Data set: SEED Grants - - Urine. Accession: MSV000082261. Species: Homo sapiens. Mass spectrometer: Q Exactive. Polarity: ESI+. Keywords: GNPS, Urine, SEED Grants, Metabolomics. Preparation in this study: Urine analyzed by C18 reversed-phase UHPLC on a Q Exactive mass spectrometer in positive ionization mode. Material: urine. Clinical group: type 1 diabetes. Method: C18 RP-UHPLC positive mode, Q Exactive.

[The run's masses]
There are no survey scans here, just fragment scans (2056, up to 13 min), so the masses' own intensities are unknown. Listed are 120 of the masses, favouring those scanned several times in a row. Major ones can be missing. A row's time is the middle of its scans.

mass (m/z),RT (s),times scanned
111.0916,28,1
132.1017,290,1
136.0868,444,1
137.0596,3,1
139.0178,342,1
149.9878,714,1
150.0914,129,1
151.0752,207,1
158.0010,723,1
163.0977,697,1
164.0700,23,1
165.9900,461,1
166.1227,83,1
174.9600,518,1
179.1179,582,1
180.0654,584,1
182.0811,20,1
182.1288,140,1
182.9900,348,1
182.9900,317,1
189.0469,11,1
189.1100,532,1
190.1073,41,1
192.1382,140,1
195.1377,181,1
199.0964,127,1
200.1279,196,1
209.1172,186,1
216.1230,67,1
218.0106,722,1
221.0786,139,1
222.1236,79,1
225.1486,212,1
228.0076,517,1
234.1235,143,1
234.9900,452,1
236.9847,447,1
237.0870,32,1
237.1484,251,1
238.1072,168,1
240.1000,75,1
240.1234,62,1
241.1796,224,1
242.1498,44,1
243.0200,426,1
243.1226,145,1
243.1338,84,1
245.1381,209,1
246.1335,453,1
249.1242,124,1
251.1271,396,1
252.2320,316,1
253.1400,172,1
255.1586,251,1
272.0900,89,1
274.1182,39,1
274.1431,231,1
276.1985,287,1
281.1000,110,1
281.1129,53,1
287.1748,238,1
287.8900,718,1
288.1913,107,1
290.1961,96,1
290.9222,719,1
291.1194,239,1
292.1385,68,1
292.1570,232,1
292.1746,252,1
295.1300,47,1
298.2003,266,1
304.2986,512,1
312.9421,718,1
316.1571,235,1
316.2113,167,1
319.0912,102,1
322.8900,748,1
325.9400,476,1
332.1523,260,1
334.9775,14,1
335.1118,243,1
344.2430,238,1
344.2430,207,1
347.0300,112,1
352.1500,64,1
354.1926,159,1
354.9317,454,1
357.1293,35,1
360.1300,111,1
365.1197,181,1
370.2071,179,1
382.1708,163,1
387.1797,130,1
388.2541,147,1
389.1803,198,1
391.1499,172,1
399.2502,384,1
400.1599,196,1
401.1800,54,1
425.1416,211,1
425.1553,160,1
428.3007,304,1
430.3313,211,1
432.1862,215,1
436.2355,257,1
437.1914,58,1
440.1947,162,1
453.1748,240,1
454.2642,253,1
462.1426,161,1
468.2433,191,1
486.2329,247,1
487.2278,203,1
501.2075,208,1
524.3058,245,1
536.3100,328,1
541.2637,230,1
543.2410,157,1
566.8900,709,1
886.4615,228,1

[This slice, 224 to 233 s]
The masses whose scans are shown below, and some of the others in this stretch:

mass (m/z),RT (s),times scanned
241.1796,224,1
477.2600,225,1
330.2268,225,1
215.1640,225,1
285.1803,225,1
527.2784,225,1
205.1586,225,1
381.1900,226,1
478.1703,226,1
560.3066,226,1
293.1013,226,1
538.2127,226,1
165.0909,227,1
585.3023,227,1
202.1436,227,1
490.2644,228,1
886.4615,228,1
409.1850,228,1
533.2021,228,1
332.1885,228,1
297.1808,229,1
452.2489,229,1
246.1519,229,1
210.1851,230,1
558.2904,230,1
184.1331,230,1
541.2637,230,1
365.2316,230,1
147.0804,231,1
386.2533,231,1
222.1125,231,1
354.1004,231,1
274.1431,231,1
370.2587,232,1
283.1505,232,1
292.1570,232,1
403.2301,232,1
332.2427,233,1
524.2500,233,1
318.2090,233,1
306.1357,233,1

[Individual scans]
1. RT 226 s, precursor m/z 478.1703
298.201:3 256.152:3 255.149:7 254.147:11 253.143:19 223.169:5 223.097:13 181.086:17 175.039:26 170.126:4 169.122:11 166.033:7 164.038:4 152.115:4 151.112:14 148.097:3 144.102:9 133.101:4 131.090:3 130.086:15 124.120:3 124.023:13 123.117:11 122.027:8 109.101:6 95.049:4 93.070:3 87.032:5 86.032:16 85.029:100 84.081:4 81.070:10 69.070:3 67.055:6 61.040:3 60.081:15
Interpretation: By mass alone: 169.122 C10H17O2+, 151.112 C10H15O+, 144.102 C7H14NO2+, 130.086 C6H12NO2+, 123.117 C9H15+, 109.101 C8H13+, 85.029 C4H5O2+, 81.070 C6H9+, 67.055 C5H7+, 60.081 C3H10N+. Often a marker: 85.029 (the acylcarnitine marker); isomers are possible.

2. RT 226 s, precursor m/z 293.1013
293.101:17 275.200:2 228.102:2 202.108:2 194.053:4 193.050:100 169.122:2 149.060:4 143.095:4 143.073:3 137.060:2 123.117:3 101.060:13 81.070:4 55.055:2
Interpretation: Candidate ion formulas, none certain: C15H17O6+, score 0.73. Top candidate: [M+H]+ of C15H16O6. Under C15H17O6+: assigned ions: 193.050 C10H9O4+, 149.060 C9H9O2+, 101.060 C5H9O2+, 81.070 C6H9+.

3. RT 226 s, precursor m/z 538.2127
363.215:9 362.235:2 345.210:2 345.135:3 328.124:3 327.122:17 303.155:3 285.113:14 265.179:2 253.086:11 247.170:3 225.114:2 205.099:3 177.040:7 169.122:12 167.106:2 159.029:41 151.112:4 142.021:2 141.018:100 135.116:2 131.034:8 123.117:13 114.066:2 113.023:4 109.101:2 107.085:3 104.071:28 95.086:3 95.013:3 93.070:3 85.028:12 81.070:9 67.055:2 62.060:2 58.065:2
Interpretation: Composition C22H36NO14+; not identified further.
Annotated peaks:
  81.070: C6H9+
  85.028: C4H5O2+
  123.117: C9H15+
  131.034: C5H7O4+
  141.018: C6H5O4+
  151.112: C10H15O+
  159.029: C6H7O5+
  169.122: C10H17O2+
  177.040: C6H9O6+
  253.086: C16H13O3+
  285.113: C17H17O4+
  327.122: C19H19O5+
  363.215: C21H31O5+

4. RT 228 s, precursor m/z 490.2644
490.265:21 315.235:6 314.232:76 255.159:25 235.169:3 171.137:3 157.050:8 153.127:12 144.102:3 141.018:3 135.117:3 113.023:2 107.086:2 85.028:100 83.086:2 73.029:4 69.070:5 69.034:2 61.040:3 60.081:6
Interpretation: Composition C23H40NO10+; not identified further. Likely class: Fatty Acyls.
Annotated peaks:
  60.081: C3H10N+
  69.070: C5H9+
  85.028: C4H5O2+
  153.127: C10H17O+
  157.050: C7H9O4+
  255.159: C14H23O4+
  314.232: C17H32NO4+
  490.265: C23H40NO10+ precursor

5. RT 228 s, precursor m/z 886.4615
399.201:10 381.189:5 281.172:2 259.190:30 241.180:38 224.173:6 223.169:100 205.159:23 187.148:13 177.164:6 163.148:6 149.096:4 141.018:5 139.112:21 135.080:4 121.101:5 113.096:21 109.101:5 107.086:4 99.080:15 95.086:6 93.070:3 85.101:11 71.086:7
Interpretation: Tentative composition C40H72NO20+. This ion alone may not settle the call.
Annotated peaks:
  71.086: C5H11+
  85.101: C6H13+
  95.086: C7H11+
  99.080: C6H11O+
  109.101: C8H13+
  113.096: C7H13O+
  121.101: C9H13+
  139.112: C9H15O+
  141.018: C6H5O4+
  149.096: C10H13O+
  163.148: C12H19+
  177.164: C13H21+
  187.148: C14H19+
  205.159: C14H21O+
  223.169: C14H23O2+
  241.180: C14H25O3+
  259.190: C14H27O4+
  399.201: C20H31O8+

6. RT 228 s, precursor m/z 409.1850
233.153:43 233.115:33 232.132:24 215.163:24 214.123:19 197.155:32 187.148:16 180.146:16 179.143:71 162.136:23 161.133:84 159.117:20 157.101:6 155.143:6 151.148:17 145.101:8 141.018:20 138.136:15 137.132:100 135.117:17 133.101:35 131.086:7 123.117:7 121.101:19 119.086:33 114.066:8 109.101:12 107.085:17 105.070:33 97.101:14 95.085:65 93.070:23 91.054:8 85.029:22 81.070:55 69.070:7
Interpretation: Tentative composition C21H29O8+.
Annotated peaks:
  69.070: C5H9+
  81.070: C6H9+
  85.029: C4H5O2+
  91.054: C7H7+
  93.070: C7H9+
  95.085: C7H11+
  97.101: C7H13+
  105.070: C8H9+
  107.085: C8H11+
  109.101: C8H13+
  119.086: C9H11+
  121.101: C9H13+
  123.117: C9H15+
  131.086: C10H11+
  133.101: C10H13+
  135.117: C10H15+
  137.132: C10H17+
  141.018: C6H5O4+
  145.101: C11H13+
  151.148: C11H19+
  155.143: C10H19O+
  157.101: C12H13+
  159.117: C12H15+
  161.133: C12H17+
  179.143: C12H19O+
  187.148: C14H19+
  215.163: C12H23O3+
  233.153: C15H21O2+

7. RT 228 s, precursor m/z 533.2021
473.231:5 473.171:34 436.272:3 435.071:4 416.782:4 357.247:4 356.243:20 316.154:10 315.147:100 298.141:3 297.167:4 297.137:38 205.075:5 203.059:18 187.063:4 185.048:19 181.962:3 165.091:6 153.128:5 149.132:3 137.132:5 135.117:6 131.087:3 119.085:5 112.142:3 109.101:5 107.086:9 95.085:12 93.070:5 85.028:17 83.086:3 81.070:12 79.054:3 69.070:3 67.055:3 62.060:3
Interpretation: By mass alone: 165.091 C10H13O2+, 137.132 C10H17+, 135.117 C10H15+, 107.086 C8H11+, 95.085 C7H11+, 85.028 C4H5O2+, 81.070 C6H9+.

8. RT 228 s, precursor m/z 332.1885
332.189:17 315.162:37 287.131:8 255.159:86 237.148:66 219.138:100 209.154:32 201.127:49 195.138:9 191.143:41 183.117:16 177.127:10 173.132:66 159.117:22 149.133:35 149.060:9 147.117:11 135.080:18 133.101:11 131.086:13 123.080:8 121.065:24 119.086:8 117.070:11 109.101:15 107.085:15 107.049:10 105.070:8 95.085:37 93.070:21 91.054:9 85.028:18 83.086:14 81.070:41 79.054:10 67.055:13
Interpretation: Composition C16H30NO4S+; not identified further.
Annotated peaks:
  67.055: C5H7+
  79.054: C6H7+
  81.070: C6H9+
  83.086: C6H11+
  85.028: C4H5O2+
  91.054: C7H7+
  93.070: C7H9+
  95.085: C7H11+
  105.070: C8H9+
  107.049: C7H7O+
  107.085: C8H11+
  109.101: C8H13+
  117.070: C9H9+
  119.086: C9H11+
  121.065: C8H9O+
  123.080: C8H11O+
  131.086: C10H11+
  133.101: C10H13+
  135.080: C9H11O+
  147.117: C11H15+
  149.060: C9H9O2+
  149.133: C11H17+
  159.117: C12H15+
  173.132: C13H17+
  177.127: C12H17O+
  183.117: C14H15+
  191.143: C13H19O+
  195.138: C12H19O2+
  201.127: C14H17O+
  209.154: C13H21O2+
  219.138: C14H19O2+
  237.148: C14H21O3+
  255.159: C14H23O4+ (C2H7NS lost)
  287.131: C14H23O4S+ (C2H7N lost)
  315.162: C16H27O4S+ (NH3 lost)
  332.189: C16H30NO4S+ precursor

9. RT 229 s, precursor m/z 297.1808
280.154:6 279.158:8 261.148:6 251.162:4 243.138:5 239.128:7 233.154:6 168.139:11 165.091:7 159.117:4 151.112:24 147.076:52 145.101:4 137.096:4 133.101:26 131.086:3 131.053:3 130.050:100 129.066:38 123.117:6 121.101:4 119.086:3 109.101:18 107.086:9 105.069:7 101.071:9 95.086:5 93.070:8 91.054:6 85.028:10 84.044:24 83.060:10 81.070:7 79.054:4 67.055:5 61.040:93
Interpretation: C15H25N2O4+; most likely C15H24N2O4 as [M+H]+. No structure assigned.
Annotated peaks:
  67.055: C5H7+
  79.054: C6H7+
  81.070: C6H9+
  83.060: C4H7N2+
  84.044: C4H6NO+
  85.028: C4H5O2+
  91.054: C7H7+
  93.070: C7H9+
  95.086: C7H11+
  101.071: C4H9N2O+
  105.069: C8H9+
  107.086: C8H11+
  109.101: C8H13+
  121.101: C9H13+
  123.117: C9H15+
  129.066: C5H9N2O2+
  130.050: C5H8NO3+
  133.101: C10H13+
  145.101: C11H13+
  147.076: C5H11N2O3+
  151.112: C10H15O+
  165.091: C10H13O2+
  168.139: C10H18NO+
  239.128: C13H19O4+ (C2H6N2 lost)
  280.154: C15H22NO4+ (NH3 lost)

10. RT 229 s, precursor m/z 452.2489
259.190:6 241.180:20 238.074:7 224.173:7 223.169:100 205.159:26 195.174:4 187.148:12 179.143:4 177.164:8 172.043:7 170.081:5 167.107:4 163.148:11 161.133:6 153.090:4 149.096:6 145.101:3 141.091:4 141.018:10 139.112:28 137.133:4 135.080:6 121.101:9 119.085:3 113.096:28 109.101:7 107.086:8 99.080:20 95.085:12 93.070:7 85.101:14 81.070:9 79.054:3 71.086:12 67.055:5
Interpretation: C20H38NO10+; most likely C20H34O10 as [M+NH4]+. No structure assigned.
Annotated peaks:
  67.055: C5H7+
  71.086: C5H11+
  81.070: C6H9+
  85.101: C6H13+
  93.070: C7H9+
  95.085: C7H11+
  99.080: C6H11O+
  107.086: C8H11+
  109.101: C8H13+
  113.096: C7H13O+
  121.101: C9H13+
  135.080: C9H11O+
  139.112: C9H15O+
  141.018: C6H5O4+
  149.096: C10H13O+
  153.090: C9H13O2+
  161.133: C12H17+
  163.148: C12H19+
  167.107: C10H15O2+
  170.081: C8H12NO3+
  177.164: C13H21+
  187.148: C14H19+
  195.174: C13H23O+
  205.159: C14H21O+
  223.169: C14H23O2+
  241.180: C14H25O3+
  259.190: C14H27O4+

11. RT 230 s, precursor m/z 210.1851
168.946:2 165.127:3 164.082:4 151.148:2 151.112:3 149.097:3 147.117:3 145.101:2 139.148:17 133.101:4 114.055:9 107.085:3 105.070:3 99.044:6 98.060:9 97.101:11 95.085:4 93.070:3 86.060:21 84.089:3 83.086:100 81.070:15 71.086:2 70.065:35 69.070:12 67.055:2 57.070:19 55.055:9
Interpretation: Composition C13H24NO+; not identified further.
Annotated peaks:
  55.055: C4H7+
  57.070: C4H9+
  69.070: C5H9+
  70.065: C4H8N+
  81.070: C6H9+
  83.086: C6H11+
  86.060: C4H8NO+
  97.101: C7H13+
  98.060: C5H8NO+
  133.101: C10H13+
  139.148: C10H19+ (C3H5NO lost)

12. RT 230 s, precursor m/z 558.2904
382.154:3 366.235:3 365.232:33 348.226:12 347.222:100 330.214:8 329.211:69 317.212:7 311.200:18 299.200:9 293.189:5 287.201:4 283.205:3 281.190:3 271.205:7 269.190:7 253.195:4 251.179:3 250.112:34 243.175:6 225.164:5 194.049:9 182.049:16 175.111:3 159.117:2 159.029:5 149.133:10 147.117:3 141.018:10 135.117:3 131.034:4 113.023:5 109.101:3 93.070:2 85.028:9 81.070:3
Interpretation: C27H44NO11+; most likely C27H40O11 as [M+NH4]+. No structure assigned.
Candidates for C27H40O11 [M+NH4]+, with the chance of each:
  CC12CCC(OC3OC(C(=O)O)C(O)C(O)C3O)CC1CCC1C2C(=O)CC2(C)C1CCC2(O)C(=O)CO 0.30
  CC12CCC(O)CC1CCC1C2C(=O)CC2(C)C1CCC2(O)C(=O)COC1OC(C(=O)O)C(O)C(O)C1O 0.19
  none of these 0.51
Annotated peaks:
  85.028: C4H5O2+
  113.023: C5H5O3+
  141.018: C6H5O4+
  149.133: C11H17+
  159.029: C6H7O5+
  225.164: C17H21+
  243.175: C17H23O+
  269.190: C19H25O+
  271.205: C19H27O+
  287.201: C19H27O2+
  293.189: C21H25O+
  299.200: C20H27O2+
  317.212: C20H29O3+
  329.211: C21H29O3+
  347.222: C21H31O4+
  365.232: C21H33O5+

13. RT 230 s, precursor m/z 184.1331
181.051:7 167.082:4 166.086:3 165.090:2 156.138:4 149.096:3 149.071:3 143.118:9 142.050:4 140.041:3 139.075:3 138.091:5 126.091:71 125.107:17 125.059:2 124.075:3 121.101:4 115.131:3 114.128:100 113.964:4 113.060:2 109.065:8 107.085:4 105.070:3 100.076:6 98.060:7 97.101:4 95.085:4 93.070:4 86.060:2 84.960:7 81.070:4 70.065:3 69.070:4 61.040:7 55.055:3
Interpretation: Composition C10H18NO2+; not identified further.
Candidates for C10H19NO3 [M+H-H2O]+, with the chance of each:
  N-Acetylaminooctanoic acid, CCCCCCC(NC(C)=O)C(=O)O 0.29
  none of these 0.71
Annotated peaks:
  69.070: C5H9+
  81.070: C6H9+
  98.060: C5H8NO+ (C5H10O lost)
  100.076: C5H10NO+ (C5H8O lost)
  109.065: C7H9O+ (C3H9NO lost)
  114.128: C7H16N+ (C3H2O2 lost)
  126.091: C7H12NO+ (C3H6O lost)
  138.091: C8H12NO+ (C2H6O lost)
  156.138: C9H18NO+ (CO lost)

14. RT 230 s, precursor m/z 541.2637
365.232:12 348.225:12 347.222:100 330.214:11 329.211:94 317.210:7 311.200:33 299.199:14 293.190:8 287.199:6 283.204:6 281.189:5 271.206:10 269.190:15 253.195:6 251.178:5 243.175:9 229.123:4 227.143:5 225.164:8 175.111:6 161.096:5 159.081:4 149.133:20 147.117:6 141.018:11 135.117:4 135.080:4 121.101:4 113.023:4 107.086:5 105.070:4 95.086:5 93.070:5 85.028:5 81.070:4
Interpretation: Elutes with scan 12, and the two masses fit one molecule, C27H40O11, as [M+NH4]+ there and [M+H]+ here. Tentatively CC12CCC(OC3OC(C(=O)O)C(O)C(O)C3O)CC1CCC1C2C(=O)CC2(C)C1CCC2(O)C(=O)CO or a related isomer (C27H40O11, [M+H]+).
Candidates for C27H40O11 [M+H]+, with the chance of each:
  CC12CCC(OC3OC(C(=O)O)C(O)C(O)C3O)CC1CCC1C2C(=O)CC2(C)C1CCC2(O)C(=O)CO 0.33
  CC12CCC(O)CC1CCC1C2C(=O)CC2(C)C1CCC2(O)C(=O)COC1OC(C(=O)O)C(O)C(O)C1O 0.23
  none of these 0.44
Annotated peaks:
  85.028: C4H5O2+
  93.070: C7H9+
  95.086: C7H11+
  107.086: C8H11+
  135.117: C10H15+
  141.018: C6H5O4+
  147.117: C11H15+
  149.133: C11H17+
  159.081: C11H11O+
  161.096: C11H13O+
  175.111: C12H15O+
  225.164: C17H21+
  227.143: C16H19O+
  243.175: C17H23O+
  253.195: C19H25+
  269.190: C19H25O+
  271.206: C19H27O+
  293.190: C21H25O+
  299.199: C20H27O2+
  311.200: C21H27O2+
  329.211: C21H29O3+
  347.222: C21H31O4+
  365.232: C21H33O5+

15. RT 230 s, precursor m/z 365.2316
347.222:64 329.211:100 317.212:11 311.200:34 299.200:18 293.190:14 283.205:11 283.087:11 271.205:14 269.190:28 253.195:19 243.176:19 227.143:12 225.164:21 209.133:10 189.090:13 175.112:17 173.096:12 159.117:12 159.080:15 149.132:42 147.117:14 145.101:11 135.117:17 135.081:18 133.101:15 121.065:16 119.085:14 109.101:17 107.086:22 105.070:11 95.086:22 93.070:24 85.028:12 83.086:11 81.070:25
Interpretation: Composition C21H33O5+; not identified further.
Annotated peaks:
  81.070: C6H9+
  83.086: C6H11+
  85.028: C4H5O2+
  93.070: C7H9+
  95.086: C7H11+
  105.070: C8H9+
  107.086: C8H11+
  109.101: C8H13+
  119.085: C9H11+
  121.065: C8H9O+
  133.101: C10H13+
  135.081: C9H11O+
  135.117: C10H15+
  145.101: C11H13+
  147.117: C11H15+
  149.132: C11H17+
  159.080: C11H11O+
  159.117: C12H15+
  173.096: C12H13O+
  175.112: C12H15O+
  253.195: C19H25+
  269.190: C19H25O+
  271.205: C19H27O+ (C2H6O4 lost)
  283.205: C20H27O+
  293.190: C21H25O+
  299.200: C20H27O2+
  311.200: C21H27O2+ (3 H2O lost)
  317.212: C20H29O3+ (CH4O2 lost)
  329.211: C21H29O3+ (2 H2O lost)
  347.222: C21H31O4+ (H2O lost)

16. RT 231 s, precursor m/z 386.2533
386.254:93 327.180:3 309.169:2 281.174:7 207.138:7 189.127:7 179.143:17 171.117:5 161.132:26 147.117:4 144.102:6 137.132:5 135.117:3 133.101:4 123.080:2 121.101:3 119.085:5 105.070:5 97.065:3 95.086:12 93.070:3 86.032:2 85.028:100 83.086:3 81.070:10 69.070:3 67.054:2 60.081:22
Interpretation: acylcarnitine; CAR 13:2;O2; C20H35NO6; [M+H]+.
Annotated peaks:
  60.081: C3H10N+
  81.070: C6H9+
  85.028: C4H5O2+
  95.086: C7H11+
  105.070: C8H9+
  119.085: C9H11+
  133.101: C10H13+
  137.132: C10H17+
  144.102: C7H14NO2+
  161.132: C12H17+
  171.117: C13H15+
  179.143: C12H19O+
  189.127: C13H17O+
  207.138: C13H19O2+
  281.174: C16H25O4+
  386.254: C20H36NO6+ precursor

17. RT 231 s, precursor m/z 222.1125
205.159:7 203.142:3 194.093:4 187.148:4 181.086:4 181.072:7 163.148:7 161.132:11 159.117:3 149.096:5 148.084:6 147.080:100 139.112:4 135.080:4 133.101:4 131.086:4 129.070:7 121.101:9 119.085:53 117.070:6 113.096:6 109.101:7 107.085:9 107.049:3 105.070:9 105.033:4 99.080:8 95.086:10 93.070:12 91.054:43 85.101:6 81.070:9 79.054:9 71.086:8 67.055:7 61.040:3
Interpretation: Composition C12H16NO3+; not identified further.
Annotated peaks:
  67.055: C5H7+
  71.086: C5H11+
  79.054: C6H7+
  81.070: C6H9+
  85.101: C6H13+
  91.054: C7H7+
  93.070: C7H9+
  95.086: C7H11+
  99.080: C6H11O+
  105.070: C8H9+
  107.085: C8H11+
  109.101: C8H13+
  113.096: C7H13O+
  117.070: C9H9+
  119.085: C9H11+
  121.101: C9H13+
  129.070: C10H9+ (C2H7NO3 lost)
  133.101: C10H13+ (C2H3NO3 lost)
  147.080: C10H11O+ (C2H5NO2 lost)
  149.096: C10H13O+ (C2H3NO2 lost)

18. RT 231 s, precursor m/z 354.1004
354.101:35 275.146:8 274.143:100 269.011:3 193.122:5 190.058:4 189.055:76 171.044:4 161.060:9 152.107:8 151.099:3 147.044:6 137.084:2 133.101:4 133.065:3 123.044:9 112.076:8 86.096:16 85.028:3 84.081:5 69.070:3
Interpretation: C16H20NO6S+; most likely C16H19NO6S as [M+H]+. No structure assigned.
Candidates for C16H19NO6S [M+H]+, with the chance of each:
  O=C(C=CC=Cc1ccc(O)c(OS(=O)(=O)O)c1)N1CCCCC1 (in silico) 0.08
  O=C(C=CC=Cc1ccc(OS(=O)(=O)O)c(O)c1)N1CCCCC1 (in silico) 0.07
  none of these 0.85
Annotated peaks:
  84.081: C5H10N+
  86.096: C5H12N+
  112.076: C6H10NO+
  123.044: C7H7O2+
  147.044: C9H7O2+
  152.107: C9H14NO+
  161.060: C10H9O2+
  171.044: C11H7O2+
  189.055: C11H9O3+
  193.122: C12H17O2+
  274.143: C16H20NO3+ (SO3 lost)
  354.101: C16H20NO6S+ precursor

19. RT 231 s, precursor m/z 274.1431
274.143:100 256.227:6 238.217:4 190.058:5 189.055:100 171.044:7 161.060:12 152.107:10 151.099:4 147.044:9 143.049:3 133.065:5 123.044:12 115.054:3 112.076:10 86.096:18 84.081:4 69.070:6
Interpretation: Composition C16H20NO3+; not identified further.
Annotated peaks:
  69.070: C5H9+
  84.081: C5H10N+
  86.096: C5H12N+
  112.076: C6H10NO+
  123.044: C7H7O2+
  133.065: C9H9O+
  147.044: C9H7O2+
  152.107: C9H14NO+
  161.060: C10H9O2+
  171.044: C11H7O2+
  189.055: C11H9O3+ (C5H11N lost)
  274.143: C16H20NO3+ precursor

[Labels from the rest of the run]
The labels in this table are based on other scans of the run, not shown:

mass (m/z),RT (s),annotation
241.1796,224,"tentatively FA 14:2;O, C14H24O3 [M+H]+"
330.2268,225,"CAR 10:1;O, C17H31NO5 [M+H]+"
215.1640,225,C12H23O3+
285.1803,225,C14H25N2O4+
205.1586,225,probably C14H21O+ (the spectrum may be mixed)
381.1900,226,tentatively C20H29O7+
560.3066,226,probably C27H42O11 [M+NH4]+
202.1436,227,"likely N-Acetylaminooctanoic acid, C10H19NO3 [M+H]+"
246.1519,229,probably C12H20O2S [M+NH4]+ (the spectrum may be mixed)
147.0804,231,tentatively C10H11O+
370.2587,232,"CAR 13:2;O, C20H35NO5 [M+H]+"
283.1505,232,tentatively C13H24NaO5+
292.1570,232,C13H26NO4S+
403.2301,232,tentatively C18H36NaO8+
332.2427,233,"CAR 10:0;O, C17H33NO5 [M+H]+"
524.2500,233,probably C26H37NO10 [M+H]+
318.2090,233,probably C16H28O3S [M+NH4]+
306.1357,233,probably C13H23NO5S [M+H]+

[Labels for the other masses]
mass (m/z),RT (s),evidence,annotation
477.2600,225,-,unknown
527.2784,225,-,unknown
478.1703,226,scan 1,unknown
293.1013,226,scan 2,unknown
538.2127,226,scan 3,C22H36NO14+
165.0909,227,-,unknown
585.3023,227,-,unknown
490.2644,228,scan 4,C23H40NO10+
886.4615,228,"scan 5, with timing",probably [2M+NH4]+ of the molecule that gives 452.2489 (C20H34O10)
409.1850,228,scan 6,tentatively C21H29O8+
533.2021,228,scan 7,unknown
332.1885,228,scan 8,C16H30NO4S+
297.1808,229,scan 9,probably C15H24N2O4 [M+H]+
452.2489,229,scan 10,probably C20H34O10 [M+NH4]+
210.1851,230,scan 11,C13H24NO+
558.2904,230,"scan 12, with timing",probably [M+NH4]+ of the molecule that gives 541.2637 (C27H40O11)
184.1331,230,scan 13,C10H18NO2+
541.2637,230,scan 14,"tentatively CC12CCC(OC3OC(C(=O)O)C(O)C(O)C3O)CC1CCC1C2C(=O)CC2(C)C1CCC2(O)C(=O)CO or an isomer, C27H40O11 [M+H]+"
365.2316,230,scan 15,C21H33O5+
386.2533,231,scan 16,"CAR 13:2;O2, C20H35NO6 [M+H]+"
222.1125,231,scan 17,C12H16NO3+
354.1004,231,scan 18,probably C16H19NO6S [M+H]+
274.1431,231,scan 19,C16H20NO3+

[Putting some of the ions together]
- At 229 s, 2 masses probably come from one molecule, C20H34O10: 452.2489 [M+NH4]+ and 886.4615 [2M+NH4]+.
- At 230 s, 2 masses probably come from one molecule, tentatively CC12CCC(OC3OC(C(=O)O)C(O)C(O)C3O)CC1CCC1C2C(=O)CC2(C)C1CCC2(O)C(=O)CO or an isomer (C27H40O11): 541.2637 [M+H]+ and 558.2904 [M+NH4]+.